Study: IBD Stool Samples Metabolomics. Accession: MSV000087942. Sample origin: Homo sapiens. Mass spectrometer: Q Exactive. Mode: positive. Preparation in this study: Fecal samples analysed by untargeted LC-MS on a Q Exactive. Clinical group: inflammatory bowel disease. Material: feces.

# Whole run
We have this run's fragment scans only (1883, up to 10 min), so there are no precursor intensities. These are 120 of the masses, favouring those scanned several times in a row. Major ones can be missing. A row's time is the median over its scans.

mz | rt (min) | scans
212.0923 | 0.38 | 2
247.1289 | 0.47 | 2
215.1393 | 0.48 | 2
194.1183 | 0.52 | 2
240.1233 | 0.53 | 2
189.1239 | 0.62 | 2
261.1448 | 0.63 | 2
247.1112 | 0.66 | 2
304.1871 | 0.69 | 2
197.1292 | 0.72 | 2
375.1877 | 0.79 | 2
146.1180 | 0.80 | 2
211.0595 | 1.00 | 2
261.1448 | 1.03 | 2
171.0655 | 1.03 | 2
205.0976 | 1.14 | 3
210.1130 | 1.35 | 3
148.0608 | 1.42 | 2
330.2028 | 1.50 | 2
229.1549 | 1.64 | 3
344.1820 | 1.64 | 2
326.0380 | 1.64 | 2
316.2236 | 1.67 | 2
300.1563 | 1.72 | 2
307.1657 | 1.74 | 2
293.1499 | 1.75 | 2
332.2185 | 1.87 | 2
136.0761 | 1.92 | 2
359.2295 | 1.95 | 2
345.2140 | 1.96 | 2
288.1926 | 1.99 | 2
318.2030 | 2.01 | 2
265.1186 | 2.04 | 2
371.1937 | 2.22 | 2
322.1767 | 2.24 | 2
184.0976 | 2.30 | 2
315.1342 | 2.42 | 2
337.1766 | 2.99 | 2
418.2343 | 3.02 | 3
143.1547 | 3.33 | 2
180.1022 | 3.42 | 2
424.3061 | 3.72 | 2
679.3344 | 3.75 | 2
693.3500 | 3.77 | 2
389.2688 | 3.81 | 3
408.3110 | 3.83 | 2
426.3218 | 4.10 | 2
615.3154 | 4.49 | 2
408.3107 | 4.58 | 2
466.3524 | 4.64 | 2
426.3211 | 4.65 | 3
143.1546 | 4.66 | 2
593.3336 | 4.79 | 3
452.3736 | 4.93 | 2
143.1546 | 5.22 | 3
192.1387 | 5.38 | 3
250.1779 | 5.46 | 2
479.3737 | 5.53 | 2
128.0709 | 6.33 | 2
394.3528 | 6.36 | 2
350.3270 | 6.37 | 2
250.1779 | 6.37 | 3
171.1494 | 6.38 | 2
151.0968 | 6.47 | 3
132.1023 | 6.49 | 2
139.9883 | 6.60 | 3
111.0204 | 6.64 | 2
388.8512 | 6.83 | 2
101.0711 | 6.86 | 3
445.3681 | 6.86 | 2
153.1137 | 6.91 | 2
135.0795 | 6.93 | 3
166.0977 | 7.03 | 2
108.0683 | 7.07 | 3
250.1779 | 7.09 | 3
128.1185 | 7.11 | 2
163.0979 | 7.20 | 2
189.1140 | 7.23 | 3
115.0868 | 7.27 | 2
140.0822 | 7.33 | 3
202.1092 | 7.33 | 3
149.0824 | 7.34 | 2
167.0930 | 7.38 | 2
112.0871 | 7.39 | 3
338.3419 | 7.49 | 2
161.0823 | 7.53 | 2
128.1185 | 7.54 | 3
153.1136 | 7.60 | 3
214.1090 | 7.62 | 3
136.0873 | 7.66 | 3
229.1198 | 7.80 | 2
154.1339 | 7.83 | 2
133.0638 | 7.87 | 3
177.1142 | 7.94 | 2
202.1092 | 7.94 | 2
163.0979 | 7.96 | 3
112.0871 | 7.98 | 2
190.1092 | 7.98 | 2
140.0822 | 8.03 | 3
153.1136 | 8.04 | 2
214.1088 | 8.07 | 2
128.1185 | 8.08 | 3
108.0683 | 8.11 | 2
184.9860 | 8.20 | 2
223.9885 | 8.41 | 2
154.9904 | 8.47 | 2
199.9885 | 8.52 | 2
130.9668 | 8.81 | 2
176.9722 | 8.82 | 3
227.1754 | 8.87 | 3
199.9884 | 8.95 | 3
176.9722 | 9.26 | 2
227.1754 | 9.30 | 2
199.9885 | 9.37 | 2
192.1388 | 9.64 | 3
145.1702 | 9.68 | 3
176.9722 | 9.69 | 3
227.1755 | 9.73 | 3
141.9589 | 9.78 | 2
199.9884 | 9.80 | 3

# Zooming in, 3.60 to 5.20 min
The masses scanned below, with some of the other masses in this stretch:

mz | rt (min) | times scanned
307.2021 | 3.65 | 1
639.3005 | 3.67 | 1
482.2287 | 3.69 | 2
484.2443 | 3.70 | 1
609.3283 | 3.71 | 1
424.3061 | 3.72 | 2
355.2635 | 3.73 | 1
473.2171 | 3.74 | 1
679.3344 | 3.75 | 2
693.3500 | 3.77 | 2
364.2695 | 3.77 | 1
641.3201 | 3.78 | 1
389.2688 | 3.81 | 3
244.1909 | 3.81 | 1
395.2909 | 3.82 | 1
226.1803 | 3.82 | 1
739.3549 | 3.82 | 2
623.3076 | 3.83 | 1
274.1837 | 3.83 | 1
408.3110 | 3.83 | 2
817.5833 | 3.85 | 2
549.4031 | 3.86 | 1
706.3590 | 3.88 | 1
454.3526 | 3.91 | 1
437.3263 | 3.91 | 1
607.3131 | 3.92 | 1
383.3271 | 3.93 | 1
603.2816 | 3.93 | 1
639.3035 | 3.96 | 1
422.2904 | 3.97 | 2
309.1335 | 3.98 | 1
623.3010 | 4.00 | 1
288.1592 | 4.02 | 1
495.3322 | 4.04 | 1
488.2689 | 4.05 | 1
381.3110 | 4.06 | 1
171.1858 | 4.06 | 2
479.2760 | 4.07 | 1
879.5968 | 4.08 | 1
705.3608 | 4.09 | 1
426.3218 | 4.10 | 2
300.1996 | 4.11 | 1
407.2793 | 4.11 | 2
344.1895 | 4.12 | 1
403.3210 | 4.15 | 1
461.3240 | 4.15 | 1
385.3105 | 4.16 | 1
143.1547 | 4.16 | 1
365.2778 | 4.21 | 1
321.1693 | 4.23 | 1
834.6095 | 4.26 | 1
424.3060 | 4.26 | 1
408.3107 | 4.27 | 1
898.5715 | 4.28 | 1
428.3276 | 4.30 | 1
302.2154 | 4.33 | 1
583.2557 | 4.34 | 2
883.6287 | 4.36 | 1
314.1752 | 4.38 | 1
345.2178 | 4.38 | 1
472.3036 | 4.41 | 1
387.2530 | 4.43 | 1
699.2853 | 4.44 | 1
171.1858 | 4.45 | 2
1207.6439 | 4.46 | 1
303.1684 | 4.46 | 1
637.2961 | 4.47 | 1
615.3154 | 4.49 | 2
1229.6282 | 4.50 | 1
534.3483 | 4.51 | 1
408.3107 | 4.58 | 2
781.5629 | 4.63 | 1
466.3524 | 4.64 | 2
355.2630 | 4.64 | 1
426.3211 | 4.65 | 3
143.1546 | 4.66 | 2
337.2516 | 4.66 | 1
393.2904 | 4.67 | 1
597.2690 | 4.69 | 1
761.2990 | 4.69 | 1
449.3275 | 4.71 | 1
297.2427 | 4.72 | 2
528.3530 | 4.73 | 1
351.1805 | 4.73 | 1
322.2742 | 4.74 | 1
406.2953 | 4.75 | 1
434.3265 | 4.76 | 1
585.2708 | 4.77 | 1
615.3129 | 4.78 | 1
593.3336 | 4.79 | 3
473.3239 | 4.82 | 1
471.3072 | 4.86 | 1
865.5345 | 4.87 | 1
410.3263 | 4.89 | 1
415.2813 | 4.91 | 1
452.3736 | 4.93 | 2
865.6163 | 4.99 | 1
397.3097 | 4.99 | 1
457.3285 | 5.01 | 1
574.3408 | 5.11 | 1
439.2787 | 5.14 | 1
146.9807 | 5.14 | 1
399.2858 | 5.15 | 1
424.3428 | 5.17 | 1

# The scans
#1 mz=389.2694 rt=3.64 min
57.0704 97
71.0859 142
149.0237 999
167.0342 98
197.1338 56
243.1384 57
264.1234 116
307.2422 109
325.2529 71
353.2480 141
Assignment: Composition C24H37O4+; not identified further. Class: Steroids and steroid derivatives.
Assigned peaks:
- 353.2480 C24H33O2+
- 325.2529 C23H33O+
- 307.2422 C23H31+
- 243.1384 C16H19O2+
- 197.1338 C15H17+
- 167.0342 C8H7O4+
- 149.0237 C8H5O3+
- 71.0859 C5H11+
- 57.0704 C4H9+

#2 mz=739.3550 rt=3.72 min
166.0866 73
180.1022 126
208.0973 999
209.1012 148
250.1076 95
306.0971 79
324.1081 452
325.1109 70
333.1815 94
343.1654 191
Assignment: Candidate ion formulas, none certain: C38H51N4O11+ 0.12.

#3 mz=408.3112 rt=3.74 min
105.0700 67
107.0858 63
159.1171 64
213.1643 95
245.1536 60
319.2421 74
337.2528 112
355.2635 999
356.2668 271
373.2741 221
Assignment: Tentatively 7alpha-hydroxy-3-oxo-5beta-cholan-24-oate, CC(CCC(=O)O)C1CCC2C3C(O)CC4CC(=O)CCC4(C)C3CCC12C or a related isomer (C24H38O4, [M+NH4]+). Class: Steroids and steroid derivatives.
Assigned peaks:
- 373.2741 C24H37O3+
- 355.2635 C24H35O2+
- 337.2528 C24H33O+
- 319.2421 C24H31+
- 213.1643 C16H21+
- 159.1171 C12H15+
- 107.0858 C8H11+
- 105.0700 C8H9+

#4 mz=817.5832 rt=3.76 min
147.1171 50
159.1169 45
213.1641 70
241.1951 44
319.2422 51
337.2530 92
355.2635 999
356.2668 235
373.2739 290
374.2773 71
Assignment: Composition C48H81O10+; not identified further. Class: Steroids and steroid derivatives.
Assigned peaks:
- 373.2739 C24H37O3+
- 355.2635 C24H35O2+
- 337.2530 C24H33O+
- 319.2422 C24H31+
- 241.1951 C18H25+
- 213.1641 C16H21+
- 159.1169 C12H15+
- 147.1171 C11H15+

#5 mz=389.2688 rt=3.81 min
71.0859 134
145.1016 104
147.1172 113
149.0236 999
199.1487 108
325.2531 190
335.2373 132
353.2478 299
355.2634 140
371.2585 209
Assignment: Composition C24H37O4+; not identified further. May be an in-source fragment.
Assigned peaks:
- 371.2585 C24H35O3+
- 353.2478 C24H33O2+
- 335.2373 C24H31O+
- 325.2531 C23H33O+
- 199.1487 C15H19+
- 149.0236 C8H5O3+
- 147.1172 C11H15+
- 145.1016 C11H13+
- 71.0859 C5H11+

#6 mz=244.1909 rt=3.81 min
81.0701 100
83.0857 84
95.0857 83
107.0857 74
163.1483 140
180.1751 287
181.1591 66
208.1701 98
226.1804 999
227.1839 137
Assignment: Likely formula C13H25NO3 ([M+H]+, ion C13H26NO3+).
Assigned peaks:
- 226.1804 C13H24NO2+
- 208.1701 C13H22NO+
- 181.1591 C12H21O+
- 180.1751 C12H22N+
- 163.1483 C12H19+
- 107.0857 C8H11+
- 95.0857 C7H11+
- 83.0857 C6H11+
- 81.0701 C6H9+
Ranked candidates for C13H25NO3 [M+H]+:
- 0.21 13-amino-13-oxotridecanoic acid, NC(=O)CCCCCCCCCCCC(=O)O (in silico)
- 0.79 not listed

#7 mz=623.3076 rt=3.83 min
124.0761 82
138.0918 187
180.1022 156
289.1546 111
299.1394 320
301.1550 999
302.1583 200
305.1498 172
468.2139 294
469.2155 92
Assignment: Likely formula C33H42N4O8 ([M+H]+, ion C33H43N4O8+). Class: Tetrapyrroles and derivatives.
Assigned peaks:
- 468.2139 C25H30N3O6+
- 305.1498 C16H21N2O4+
- 301.1550 C17H21N2O3+
- 299.1394 C17H19N2O3+
- 289.1546 C16H21N2O3+
- 180.1022 C10H14NO2+
- 138.0918 C8H12NO+
- 124.0761 C7H10NO+

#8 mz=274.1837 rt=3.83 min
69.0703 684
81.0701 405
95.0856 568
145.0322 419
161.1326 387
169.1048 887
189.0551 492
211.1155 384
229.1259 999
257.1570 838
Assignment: Composition C14H28NO2S+; not identified further.
Assigned peaks:
- 257.1570 C14H25O2S+
- 229.1259 C12H21O2S+
- 211.1155 C12H19OS+
- 169.1048 C10H17S+
- 161.1326 C12H17+
- 145.0322 C6H9O2S+
- 95.0856 C7H11+
- 81.0701 C6H9+
- 69.0703 C5H9+

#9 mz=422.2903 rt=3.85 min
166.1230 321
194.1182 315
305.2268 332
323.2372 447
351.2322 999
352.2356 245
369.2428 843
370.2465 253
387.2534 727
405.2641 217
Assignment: Composition C24H40NO5+; not identified further.
Assigned peaks:
- 405.2641 C24H37O5+
- 387.2534 C24H35O4+
- 369.2428 C24H33O3+
- 351.2322 C24H31O2+
- 323.2372 C23H31O+
- 305.2268 C23H29+
- 194.1182 C11H16NO2+
- 166.1230 C10H16NO+

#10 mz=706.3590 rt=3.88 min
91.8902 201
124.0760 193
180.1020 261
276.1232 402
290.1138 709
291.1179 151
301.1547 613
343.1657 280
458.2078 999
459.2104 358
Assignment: By mass alone: 124.0760 C7H10NO+.

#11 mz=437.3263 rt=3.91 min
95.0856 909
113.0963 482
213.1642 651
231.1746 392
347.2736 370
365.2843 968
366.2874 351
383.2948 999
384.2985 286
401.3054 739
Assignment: Likely formula C26H44O5 ([M+H]+, ion C26H45O5+). Class: Steroids and steroid derivatives.
Assigned peaks:
- 401.3054 C26H41O3+
- 383.2948 C26H39O2+
- 365.2843 C26H37O+
- 347.2736 C26H35+
- 231.1746 C16H23O+
- 213.1642 C16H21+
- 113.0963 C7H13O+
- 95.0856 C7H11+

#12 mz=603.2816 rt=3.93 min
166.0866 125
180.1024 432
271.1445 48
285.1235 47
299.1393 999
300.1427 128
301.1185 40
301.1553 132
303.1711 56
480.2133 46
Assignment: Likely formula C33H38N4O7 ([M+H]+, ion C33H39N4O7+). Class: Tetrapyrroles and derivatives.
Assigned peaks:
- 480.2133 C26H30N3O6+
- 303.1711 C17H23N2O3+
- 301.1553 C17H21N2O3+
- 301.1185 C16H17N2O4+
- 299.1393 C17H19N2O3+
- 285.1235 C16H17N2O3+
- 271.1445 C16H19N2O2+
- 180.1024 C10H14NO2+
- 166.0866 C9H12NO2+

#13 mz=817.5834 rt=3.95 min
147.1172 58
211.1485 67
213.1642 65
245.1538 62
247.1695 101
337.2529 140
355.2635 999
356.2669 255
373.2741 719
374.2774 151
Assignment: Composition C48H81O10+; not identified further. Class: Steroids and steroid derivatives.
Assigned peaks:
- 373.2741 C24H37O3+
- 355.2635 C24H35O2+
- 337.2529 C24H33O+
- 247.1695 C16H23O2+
- 245.1538 C16H21O2+
- 213.1642 C16H21+
- 211.1485 C16H19+
- 147.1172 C11H15+

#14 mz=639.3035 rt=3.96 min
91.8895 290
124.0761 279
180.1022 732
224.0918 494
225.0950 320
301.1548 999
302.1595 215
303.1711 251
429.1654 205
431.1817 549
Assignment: By mass alone: 124.0761 C7H10NO+.

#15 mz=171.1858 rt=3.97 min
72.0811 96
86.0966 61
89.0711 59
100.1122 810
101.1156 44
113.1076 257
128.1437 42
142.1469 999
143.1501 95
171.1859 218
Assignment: Likely formula C10H22N2 ([M+H]+, ion C10H23N2+).
Assigned peaks:
- 171.1859 C10H23N2+ (precursor)
- 128.1437 C8H18N+
- 113.1076 C6H13N2+
- 100.1122 C6H14N+
- 86.0966 C5H12N+
- 72.0811 C4H10N+
Ranked candidates for C10H22N2 [M+H]+:
- 0.17 N,N,N',N'-tetraethylethene-1,2-diamine, CCN(C=CN(CC)CC)CC
- 0.83 not listed

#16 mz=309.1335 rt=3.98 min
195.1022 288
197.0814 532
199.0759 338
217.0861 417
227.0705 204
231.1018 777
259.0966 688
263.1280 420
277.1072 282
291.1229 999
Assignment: Likely formula C16H20O6 ([M+H]+, ion C16H21O6+). Class: Prenol lipids.
Assigned peaks:
- 291.1229 C16H19O5+
- 277.1072 C15H17O5+
- 263.1280 C15H19O4+
- 259.0966 C15H15O4+
- 231.1018 C14H15O3+
- 227.0705 C14H11O3+
- 217.0861 C13H13O3+
- 199.0759 C13H11O2+
- 197.0814 C10H13O4+
- 195.1022 C11H15O3+

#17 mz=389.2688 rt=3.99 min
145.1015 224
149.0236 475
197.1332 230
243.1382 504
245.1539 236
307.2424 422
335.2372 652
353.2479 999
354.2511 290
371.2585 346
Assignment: Composition C24H37O4+; not identified further. Class: Steroids and steroid derivatives.
Assigned peaks:
- 371.2585 C24H35O3+
- 353.2479 C24H33O2+
- 335.2372 C24H31O+
- 307.2424 C23H31+
- 245.1539 C16H21O2+
- 243.1382 C16H19O2+
- 197.1332 C15H17+
- 149.0236 C8H5O3+
- 145.1015 C11H13+

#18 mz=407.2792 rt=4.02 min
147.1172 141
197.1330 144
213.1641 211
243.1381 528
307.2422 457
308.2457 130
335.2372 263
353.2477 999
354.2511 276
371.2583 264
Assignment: C24H38O5, seen as [M+H]+. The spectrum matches 3-alpha-7-beta-12-keto, CC(CCC(=O)O)C1CCC2C3C(O)CC4CC(O)CCC4(C)C3CC(=O)C12C (MSI level 2). Compound class: Lipids and lipid-like molecules / Steroids and steroid derivatives.
Assigned peaks:
- 371.2583 C24H35O3+
- 353.2477 C24H33O2+
- 335.2372 C24H31O+
- 307.2422 C23H31+
- 213.1641 C16H21+
- 197.1330 C15H17+
- 147.1172 C11H15+

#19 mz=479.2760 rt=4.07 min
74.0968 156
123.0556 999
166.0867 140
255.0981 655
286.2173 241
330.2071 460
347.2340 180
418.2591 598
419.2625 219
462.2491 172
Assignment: Composition C25H39N2O7+; not identified further.
Assigned peaks:
- 462.2491 C25H36NO7+
- 418.2591 C24H36NO5+
- 347.2340 C20H31N2O3+
- 330.2071 C20H28NO3+
- 286.2173 C19H28NO+
- 255.0981 C11H15N2O5+
- 166.0867 C9H12NO2+
- 123.0556 C6H7N2O+
- 74.0968 C4H12N+

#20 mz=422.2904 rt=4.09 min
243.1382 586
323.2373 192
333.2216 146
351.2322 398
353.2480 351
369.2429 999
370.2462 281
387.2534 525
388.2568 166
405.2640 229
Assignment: [M+NH4]+ of C24H36O5; probably 3a-7,12-diketo-cholanic-acid, CC(CCC(=O)O)C1CCC2C3C(=O)CC4CC(O)CCC4(C)C3CC(=O)C12C or a near isomer.
Assigned peaks:
- 405.2640 C24H37O5+
- 387.2534 C24H35O4+
- 369.2429 C24H33O3+
- 351.2322 C24H31O2+
- 333.2216 C24H29O+
- 323.2373 C23H31O+
Ranked candidates for C24H36O5 [M+NH4]+:
- 0.38 3a-7,12-diketo-cholanic-acid, CC(CCC(=O)O)C1CCC2C3C(=O)CC4CC(O)CCC4(C)C3CC(=O)C12C
- 0.06 3alpha-Hydroxy-1,7-dioxo-5beta-cholan-24-oic Acid, CC(CCC(=O)O)C1CCC2C3C(=O)CC4CC(O)CC(=O)C4(C)C3CCC12C
- 0.03 CC12CCC(O)CC1CC(=O)C1(C)C2CC(=O)C2(C)C(CCCC(=O)O)CCC21
- 0.53 not listed

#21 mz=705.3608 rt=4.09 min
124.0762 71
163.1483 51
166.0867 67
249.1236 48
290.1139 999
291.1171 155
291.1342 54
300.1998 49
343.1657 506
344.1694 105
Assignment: By mass alone: 166.0867 C9H12NO2+, 163.1483 C12H19+, 124.0762 C7H10NO+.

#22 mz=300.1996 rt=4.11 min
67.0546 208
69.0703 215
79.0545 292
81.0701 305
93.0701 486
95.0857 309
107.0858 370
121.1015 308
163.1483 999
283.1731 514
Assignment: Composition C16H30NO2S+; not identified further.
Assigned peaks:
- 283.1731 C16H27O2S+
- 163.1483 C12H19+
- 121.1015 C9H13+
- 107.0858 C8H11+
- 95.0857 C7H11+
- 93.0701 C7H9+
- 81.0701 C6H9+
- 79.0545 C6H7+
- 69.0703 C5H9+
- 67.0546 C5H7+

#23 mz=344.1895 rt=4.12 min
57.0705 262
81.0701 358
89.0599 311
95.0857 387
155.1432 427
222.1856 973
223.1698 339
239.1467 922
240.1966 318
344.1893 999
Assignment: Likely formula C17H29NO4S ([M+H]+, ion C17H30NO4S+). Class: Carboxylic acids and derivatives.
Assigned peaks:
- 344.1893 C17H30NO4S+ (precursor)
- 240.1966 C14H26NO2+
- 239.1467 C14H23OS+
- 223.1698 C14H23O2+
- 222.1856 C14H24NO+
- 155.1432 C10H19O+
- 95.0857 C7H11+
- 81.0701 C6H9+
- 57.0705 C4H9+

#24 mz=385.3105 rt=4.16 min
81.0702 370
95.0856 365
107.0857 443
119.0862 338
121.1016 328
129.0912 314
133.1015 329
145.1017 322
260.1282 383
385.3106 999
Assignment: Composition C26H41O2+; not identified further. Class: Steroids and steroid derivatives.
Assigned peaks:
- 385.3106 C26H41O2+ (precursor)
- 145.1017 C11H13+
- 133.1015 C10H13+
- 129.0912 C7H13O2+
- 121.1016 C9H13+
- 119.0862 C9H11+
- 107.0857 C8H11+
- 95.0856 C7H11+
- 81.0702 C6H9+

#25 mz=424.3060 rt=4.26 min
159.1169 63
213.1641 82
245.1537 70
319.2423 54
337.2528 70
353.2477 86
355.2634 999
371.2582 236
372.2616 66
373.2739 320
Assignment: Ion formula probably C24H42NO5+.

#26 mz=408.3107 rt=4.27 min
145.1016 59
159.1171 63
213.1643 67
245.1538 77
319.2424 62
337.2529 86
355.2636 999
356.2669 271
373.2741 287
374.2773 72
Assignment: Tentatively 7alpha-hydroxy-3-oxo-5beta-cholan-24-oate, CC(CCC(=O)O)C1CCC2C3C(O)CC4CC(=O)CCC4(C)C3CCC12C or a related isomer (C24H38O4, [M+NH4]+).
Assigned peaks:
- 373.2741 C24H37O3+
- 355.2636 C24H35O2+
- 337.2529 C24H33O+
- 319.2424 C24H31+
- 213.1643 C16H21+
- 159.1171 C12H15+
- 145.1016 C11H13+

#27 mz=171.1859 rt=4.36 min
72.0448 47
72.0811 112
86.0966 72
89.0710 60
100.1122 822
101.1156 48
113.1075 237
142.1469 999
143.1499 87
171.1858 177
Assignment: Likely formula C10H22N2 ([M+H]+, ion C10H23N2+).
Assigned peaks:
- 171.1858 C10H23N2+ (precursor)
- 113.1075 C6H13N2+
- 100.1122 C6H14N+
- 86.0966 C5H12N+
- 72.0811 C4H10N+
Ranked candidates for C10H22N2 [M+H]+:
- 0.17 N,N,N',N'-tetraethylethene-1,2-diamine, CCN(C=CN(CC)CC)CC
- 0.83 not listed

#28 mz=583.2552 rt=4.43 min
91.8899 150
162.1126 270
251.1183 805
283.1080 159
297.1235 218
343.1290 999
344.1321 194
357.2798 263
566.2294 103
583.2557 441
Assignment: Ion formula probably C33H35N4O6+.
Assigned peaks:
- 583.2557 C33H35N4O6+ (precursor)
- 566.2294 C33H32N3O6+
- 343.1290 C18H19N2O5+
- 297.1235 C17H17N2O3+
- 283.1080 C16H15N2O3+
- 251.1183 C16H15N2O+
- 162.1126 C7H16NO3+

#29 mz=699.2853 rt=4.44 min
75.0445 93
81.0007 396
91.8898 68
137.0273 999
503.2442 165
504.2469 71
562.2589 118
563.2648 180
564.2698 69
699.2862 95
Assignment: By mass alone: 75.0445 C3H7O2+.

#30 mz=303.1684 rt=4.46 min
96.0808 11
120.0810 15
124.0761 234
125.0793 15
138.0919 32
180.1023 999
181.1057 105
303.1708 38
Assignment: Likely formula C17H22N2O3 ([M+H]+, ion C17H23N2O3+).
Assigned peaks:
- 303.1708 C17H23N2O3+ (precursor)
- 180.1023 C10H14NO2+
- 124.0761 C7H10NO+

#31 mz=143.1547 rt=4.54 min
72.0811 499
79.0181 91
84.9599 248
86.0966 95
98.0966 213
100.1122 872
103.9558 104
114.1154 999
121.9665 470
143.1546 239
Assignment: Likely formula C8H18N2 ([M+H]+, ion C8H19N2+).
Assigned peaks:
- 143.1546 C8H19N2+ (precursor)
- 100.1122 C6H14N+
- 98.0966 C6H12N+
- 86.0966 C5H12N+
- 72.0811 C4H10N+

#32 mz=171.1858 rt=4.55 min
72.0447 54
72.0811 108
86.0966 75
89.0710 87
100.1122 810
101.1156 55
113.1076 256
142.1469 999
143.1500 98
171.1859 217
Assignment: Likely formula C10H22N2 ([M+H]+, ion C10H23N2+).
Assigned peaks:
- 171.1859 C10H23N2+ (precursor)
- 113.1076 C6H13N2+
- 100.1122 C6H14N+
- 86.0966 C5H12N+
- 72.0811 C4H10N+
Ranked candidates for C10H22N2 [M+H]+:
- 0.17 N,N,N',N'-tetraethylethene-1,2-diamine, CCN(C=CN(CC)CC)CC
- 0.83 not listed

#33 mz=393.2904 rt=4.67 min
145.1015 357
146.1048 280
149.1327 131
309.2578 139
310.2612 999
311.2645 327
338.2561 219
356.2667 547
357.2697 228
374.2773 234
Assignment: By mass alone: 149.1327 C11H17+, 145.1015 C11H13+.

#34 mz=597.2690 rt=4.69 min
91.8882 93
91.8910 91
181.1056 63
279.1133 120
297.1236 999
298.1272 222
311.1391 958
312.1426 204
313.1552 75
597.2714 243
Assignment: Likely formula C34H36N4O6 ([M+H]+, ion C34H37N4O6+).
Assigned peaks:
- 597.2714 C34H37N4O6+ (precursor)
- 313.1552 C18H21N2O3+
- 311.1391 C18H19N2O3+
- 297.1236 C17H17N2O3+
- 279.1133 C17H15N2O2+
Ranked candidates for C34H36N4O6 [M+H]+:
- 0.05 C=CC1=C(C)C(C=c2[nH]c(=Cc3[nH]c(C=C4NC(=O)C(C)=C4C=C)c(C)c3CCC(=O)O)c(CCC(=O)OC)c2C)=NC1=O (in silico)
- 0.05 C=CC1=C(C)C(C=c2[nH]c(=Cc3[nH]c(C=C4NC(=O)C(C)=C4C=C)c(C)c3CCC(=O)OC)c(CCC(=O)O)c2C)=NC1=O (in silico)
- 0.90 not listed

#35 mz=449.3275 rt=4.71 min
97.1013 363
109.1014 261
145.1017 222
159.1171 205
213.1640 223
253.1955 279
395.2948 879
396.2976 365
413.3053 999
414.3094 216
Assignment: Composition C27H45O5+; not identified further.
Assigned peaks:
- 413.3053 C27H41O3+
- 395.2948 C27H39O2+
- 213.1640 C16H21+
- 159.1171 C12H15+
- 145.1017 C11H13+
- 109.1014 C8H13+
- 97.1013 C7H13+

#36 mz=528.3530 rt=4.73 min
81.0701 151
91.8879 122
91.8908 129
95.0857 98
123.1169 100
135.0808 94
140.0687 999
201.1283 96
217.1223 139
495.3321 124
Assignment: By mass alone: 135.0808 C9H11O+, 123.1169 C9H15+, 95.0857 C7H11+, 81.0701 C6H9+.

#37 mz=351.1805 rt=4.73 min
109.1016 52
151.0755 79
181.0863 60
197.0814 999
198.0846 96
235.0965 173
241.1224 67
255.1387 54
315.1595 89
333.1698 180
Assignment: Likely formula C19H26O6 ([M+H]+, ion C19H27O6+).
Assigned peaks:
- 333.1698 C19H25O5+
- 315.1595 C19H23O4+
- 255.1387 C17H19O2+
- 241.1224 C16H17O2+
- 235.0965 C13H15O4+
- 197.0814 C10H13O4+
- 181.0863 C10H13O3+
- 151.0755 C9H11O2+
- 109.1016 C8H13+

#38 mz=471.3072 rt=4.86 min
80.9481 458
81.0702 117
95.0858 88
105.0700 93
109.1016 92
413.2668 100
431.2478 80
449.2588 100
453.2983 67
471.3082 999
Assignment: Ion formula probably C27H44NaO5+. A better scan would help confirm this.
Assigned peaks:
- 471.3082 C27H44NaO5+ (precursor)
- 453.2983 C27H42NaO4+
- 413.2668 C24H38NaO4+
- 109.1016 C8H13+
- 105.0700 C8H9+
- 95.0858 C7H11+
- 81.0702 C6H9+

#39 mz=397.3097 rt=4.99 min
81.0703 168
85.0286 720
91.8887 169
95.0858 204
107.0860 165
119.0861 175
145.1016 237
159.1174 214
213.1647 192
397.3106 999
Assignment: Composition C27H41O2+; not identified further.
Assigned peaks:
- 397.3106 C27H41O2+ (precursor)
- 213.1647 C16H21+
- 159.1174 C12H15+
- 145.1016 C11H13+
- 119.0861 C9H11+
- 107.0860 C8H11+
- 95.0858 C7H11+
- 85.0286 C4H5O2+
- 81.0703 C6H9+

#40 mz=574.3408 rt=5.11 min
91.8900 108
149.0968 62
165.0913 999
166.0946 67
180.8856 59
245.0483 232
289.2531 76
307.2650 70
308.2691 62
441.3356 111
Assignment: Likely formula C29H48O8S ([M+NH4]+, ion C29H52NO8S+). Class: Prenol lipids.
Assigned peaks:
- 307.2650 C20H35O2+
- 289.2531 C20H33O+
- 245.0483 C10H13O5S+
- 165.0913 C10H13O2+
- 149.0968 C10H13O+
Ranked candidates for C29H48O8S [M+NH4]+:
- 0.16 Cc1c(C)c2c(c(C)c1OS(=O)(=O)O)CCC(C)(CCCC(C)CCCC(C)(O)CCCC(C)C(=O)O)O2 (in silico)
- 0.84 not listed

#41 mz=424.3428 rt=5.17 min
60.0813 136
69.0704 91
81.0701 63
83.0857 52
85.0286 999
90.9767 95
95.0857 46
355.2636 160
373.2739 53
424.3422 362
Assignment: C25H45NO4, [M+H]+: CAR 18:2 or an isomer (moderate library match).
Assigned peaks:
- 424.3422 C25H46NO4+ (precursor)
- 95.0857 C7H11+
- 85.0286 C4H5O2+
- 83.0857 C6H11+
- 81.0701 C6H9+
- 69.0704 C5H9+
- 60.0813 C3H10N+

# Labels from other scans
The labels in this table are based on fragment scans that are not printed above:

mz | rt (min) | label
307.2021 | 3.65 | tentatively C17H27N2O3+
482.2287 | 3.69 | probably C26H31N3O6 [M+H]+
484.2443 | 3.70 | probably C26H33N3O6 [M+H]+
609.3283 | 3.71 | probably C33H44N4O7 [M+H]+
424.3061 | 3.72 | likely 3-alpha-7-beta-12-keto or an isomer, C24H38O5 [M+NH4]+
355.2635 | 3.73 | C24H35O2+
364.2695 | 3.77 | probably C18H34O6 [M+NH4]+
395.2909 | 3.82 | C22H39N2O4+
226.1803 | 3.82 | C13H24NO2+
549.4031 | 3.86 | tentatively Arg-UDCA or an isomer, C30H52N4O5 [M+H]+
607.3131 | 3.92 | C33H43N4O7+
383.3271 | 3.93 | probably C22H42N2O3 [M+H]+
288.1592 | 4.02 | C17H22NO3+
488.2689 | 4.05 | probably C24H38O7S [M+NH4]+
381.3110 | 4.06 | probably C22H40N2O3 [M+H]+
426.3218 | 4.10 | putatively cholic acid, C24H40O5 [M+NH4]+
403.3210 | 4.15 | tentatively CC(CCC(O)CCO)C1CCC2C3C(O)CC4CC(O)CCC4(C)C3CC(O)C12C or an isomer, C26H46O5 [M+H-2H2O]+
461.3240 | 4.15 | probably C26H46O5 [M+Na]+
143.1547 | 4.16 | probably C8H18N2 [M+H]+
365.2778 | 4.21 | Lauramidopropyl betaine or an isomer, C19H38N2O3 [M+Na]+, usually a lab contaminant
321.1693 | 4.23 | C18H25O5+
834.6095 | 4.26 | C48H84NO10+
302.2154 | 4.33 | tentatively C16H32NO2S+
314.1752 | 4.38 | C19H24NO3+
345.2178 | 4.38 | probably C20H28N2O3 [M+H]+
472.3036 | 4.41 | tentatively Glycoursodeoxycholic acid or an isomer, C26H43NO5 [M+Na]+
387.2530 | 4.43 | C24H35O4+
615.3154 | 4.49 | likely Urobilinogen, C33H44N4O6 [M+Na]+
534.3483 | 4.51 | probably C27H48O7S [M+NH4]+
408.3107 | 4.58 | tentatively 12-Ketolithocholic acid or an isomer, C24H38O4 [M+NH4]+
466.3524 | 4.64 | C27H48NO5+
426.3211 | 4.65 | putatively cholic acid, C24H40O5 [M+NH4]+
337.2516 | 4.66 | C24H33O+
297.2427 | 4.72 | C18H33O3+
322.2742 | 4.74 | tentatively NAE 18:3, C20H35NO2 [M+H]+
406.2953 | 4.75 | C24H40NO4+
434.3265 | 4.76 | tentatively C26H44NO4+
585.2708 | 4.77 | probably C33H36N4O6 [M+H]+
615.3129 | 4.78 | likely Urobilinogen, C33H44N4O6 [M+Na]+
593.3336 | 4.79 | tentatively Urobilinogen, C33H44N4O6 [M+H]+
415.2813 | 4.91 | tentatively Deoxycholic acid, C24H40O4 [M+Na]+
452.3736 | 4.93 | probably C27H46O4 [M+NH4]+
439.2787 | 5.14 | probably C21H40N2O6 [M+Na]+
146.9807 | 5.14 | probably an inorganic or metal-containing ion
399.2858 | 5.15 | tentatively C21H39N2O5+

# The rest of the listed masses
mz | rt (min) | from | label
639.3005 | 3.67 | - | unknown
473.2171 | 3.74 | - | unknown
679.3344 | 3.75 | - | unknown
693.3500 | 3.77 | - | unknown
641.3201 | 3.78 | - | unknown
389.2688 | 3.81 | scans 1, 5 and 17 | C24H37O4+
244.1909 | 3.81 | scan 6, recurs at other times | probably C13H25NO3 [M+H]+ (perhaps background, or a peak's tail)
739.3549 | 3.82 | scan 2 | unknown
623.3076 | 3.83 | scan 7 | probably C33H42N4O8 [M+H]+
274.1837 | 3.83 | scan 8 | C14H28NO2S+
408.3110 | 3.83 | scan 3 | tentatively 7alpha-hydroxy-3-oxo-5beta-cholan-24-oate or an isomer, C24H38O4 [M+NH4]+
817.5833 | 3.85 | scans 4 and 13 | C48H81O10+
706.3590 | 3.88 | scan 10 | unknown
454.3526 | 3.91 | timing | probably [M+NH4]+ of the molecule that gives 437.3263 (C26H44O5)
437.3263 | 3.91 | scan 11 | probably C26H44O5 [M+H]+
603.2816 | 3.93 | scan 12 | probably C33H38N4O7 [M+H]+
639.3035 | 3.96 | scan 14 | unknown
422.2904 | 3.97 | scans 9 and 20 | likely 3a-7,12-diketo-cholanic-acid or an isomer, C24H36O5 [M+NH4]+
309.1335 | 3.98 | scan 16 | probably C16H20O6 [M+H]+
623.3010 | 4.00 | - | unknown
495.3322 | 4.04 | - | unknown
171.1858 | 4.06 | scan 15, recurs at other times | probably C10H22N2 [M+H]+ (perhaps background, or a peak's tail)
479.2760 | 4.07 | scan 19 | C25H39N2O7+
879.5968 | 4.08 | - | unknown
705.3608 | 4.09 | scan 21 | unknown
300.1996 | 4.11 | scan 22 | C16H30NO2S+
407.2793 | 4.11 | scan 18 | putatively 3-alpha-7-beta-12-keto, C24H38O5 [M+H]+
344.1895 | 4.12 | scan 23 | probably C17H29NO4S [M+H]+
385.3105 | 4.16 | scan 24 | C26H41O2+
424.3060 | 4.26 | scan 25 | tentatively C24H42NO5+
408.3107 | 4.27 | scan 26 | tentatively 7alpha-hydroxy-3-oxo-5beta-cholan-24-oate or an isomer, C24H38O4 [M+NH4]+
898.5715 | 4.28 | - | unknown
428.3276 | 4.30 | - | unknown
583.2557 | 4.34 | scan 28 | tentatively C33H35N4O6+
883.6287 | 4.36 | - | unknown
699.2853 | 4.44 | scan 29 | unknown
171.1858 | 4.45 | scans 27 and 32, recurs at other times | probably C10H22N2 [M+H]+ (perhaps background, or a peak's tail)
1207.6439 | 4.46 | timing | probably [2M+Na]+ of the molecule that gives 615.3154 (likely Urobilinogen)
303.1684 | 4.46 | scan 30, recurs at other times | probably C17H22N2O3 [M+H]+ (perhaps background, or a peak's tail)
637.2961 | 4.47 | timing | probably [M+2Na-H]+ of the molecule that gives 615.3154 (likely Urobilinogen)
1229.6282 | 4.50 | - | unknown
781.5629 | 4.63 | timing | probably [2M+H]+ of the molecule that gives 408.3107 (tentatively 12-Ketolithocholic acid or an isomer)
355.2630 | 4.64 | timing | probably [M+H-2H2O]+ of the molecule that gives 408.3107 (tentatively 12-Ketolithocholic acid or an isomer)
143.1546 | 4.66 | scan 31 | probably C8H18N2 [M+H]+
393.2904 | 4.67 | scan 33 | unknown
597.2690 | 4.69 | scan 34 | probably C34H36N4O6 [M+H]+
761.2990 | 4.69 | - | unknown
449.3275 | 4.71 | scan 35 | C27H45O5+
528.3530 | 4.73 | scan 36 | unknown
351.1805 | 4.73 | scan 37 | probably C19H26O6 [M+H]+
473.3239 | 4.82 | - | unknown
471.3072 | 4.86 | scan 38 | tentatively C27H44NaO5+
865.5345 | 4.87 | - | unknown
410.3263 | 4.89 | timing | probably [M+NH4]+ of the molecule that gives 415.2813 (tentatively Deoxycholic acid)
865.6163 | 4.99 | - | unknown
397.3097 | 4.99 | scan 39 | C27H41O2+
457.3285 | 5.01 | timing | probably [M+Na]+ of the molecule that gives 452.3736 (C27H46O4)
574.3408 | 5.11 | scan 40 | probably C29H48O8S [M+NH4]+
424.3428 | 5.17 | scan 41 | tentatively CAR 18:2 or an isomer, C25H45NO4 [M+H]+

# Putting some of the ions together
- At 3.91 min, 2 masses probably come from one molecule, C26H44O5: 437.3263 [M+H]+ and 454.3526 [M+NH4]+.
- At 4.49 min, 3 masses probably come from one molecule, likely Urobilinogen (C33H44N4O6): 615.3154 [M+Na]+, 637.2961 [M+2Na-H]+ and 1207.6439 [2M+Na]+.
- At 4.58 min, 3 masses probably come from one molecule, tentatively 12-Ketolithocholic acid or an isomer (C24H38O4): 408.3107 [M+NH4]+, 355.2630 [M+H-2H2O]+ and 781.5629 [2M+H]+.
- At 4.91 min, 2 masses probably come from one molecule, tentatively Deoxycholic acid (C24H40O4): 415.2813 [M+Na]+ and 410.3263 [M+NH4]+.
- At 4.93 min, 2 masses probably come from one molecule, C27H46O4: 452.3736 [M+NH4]+ and 457.3285 [M+Na]+.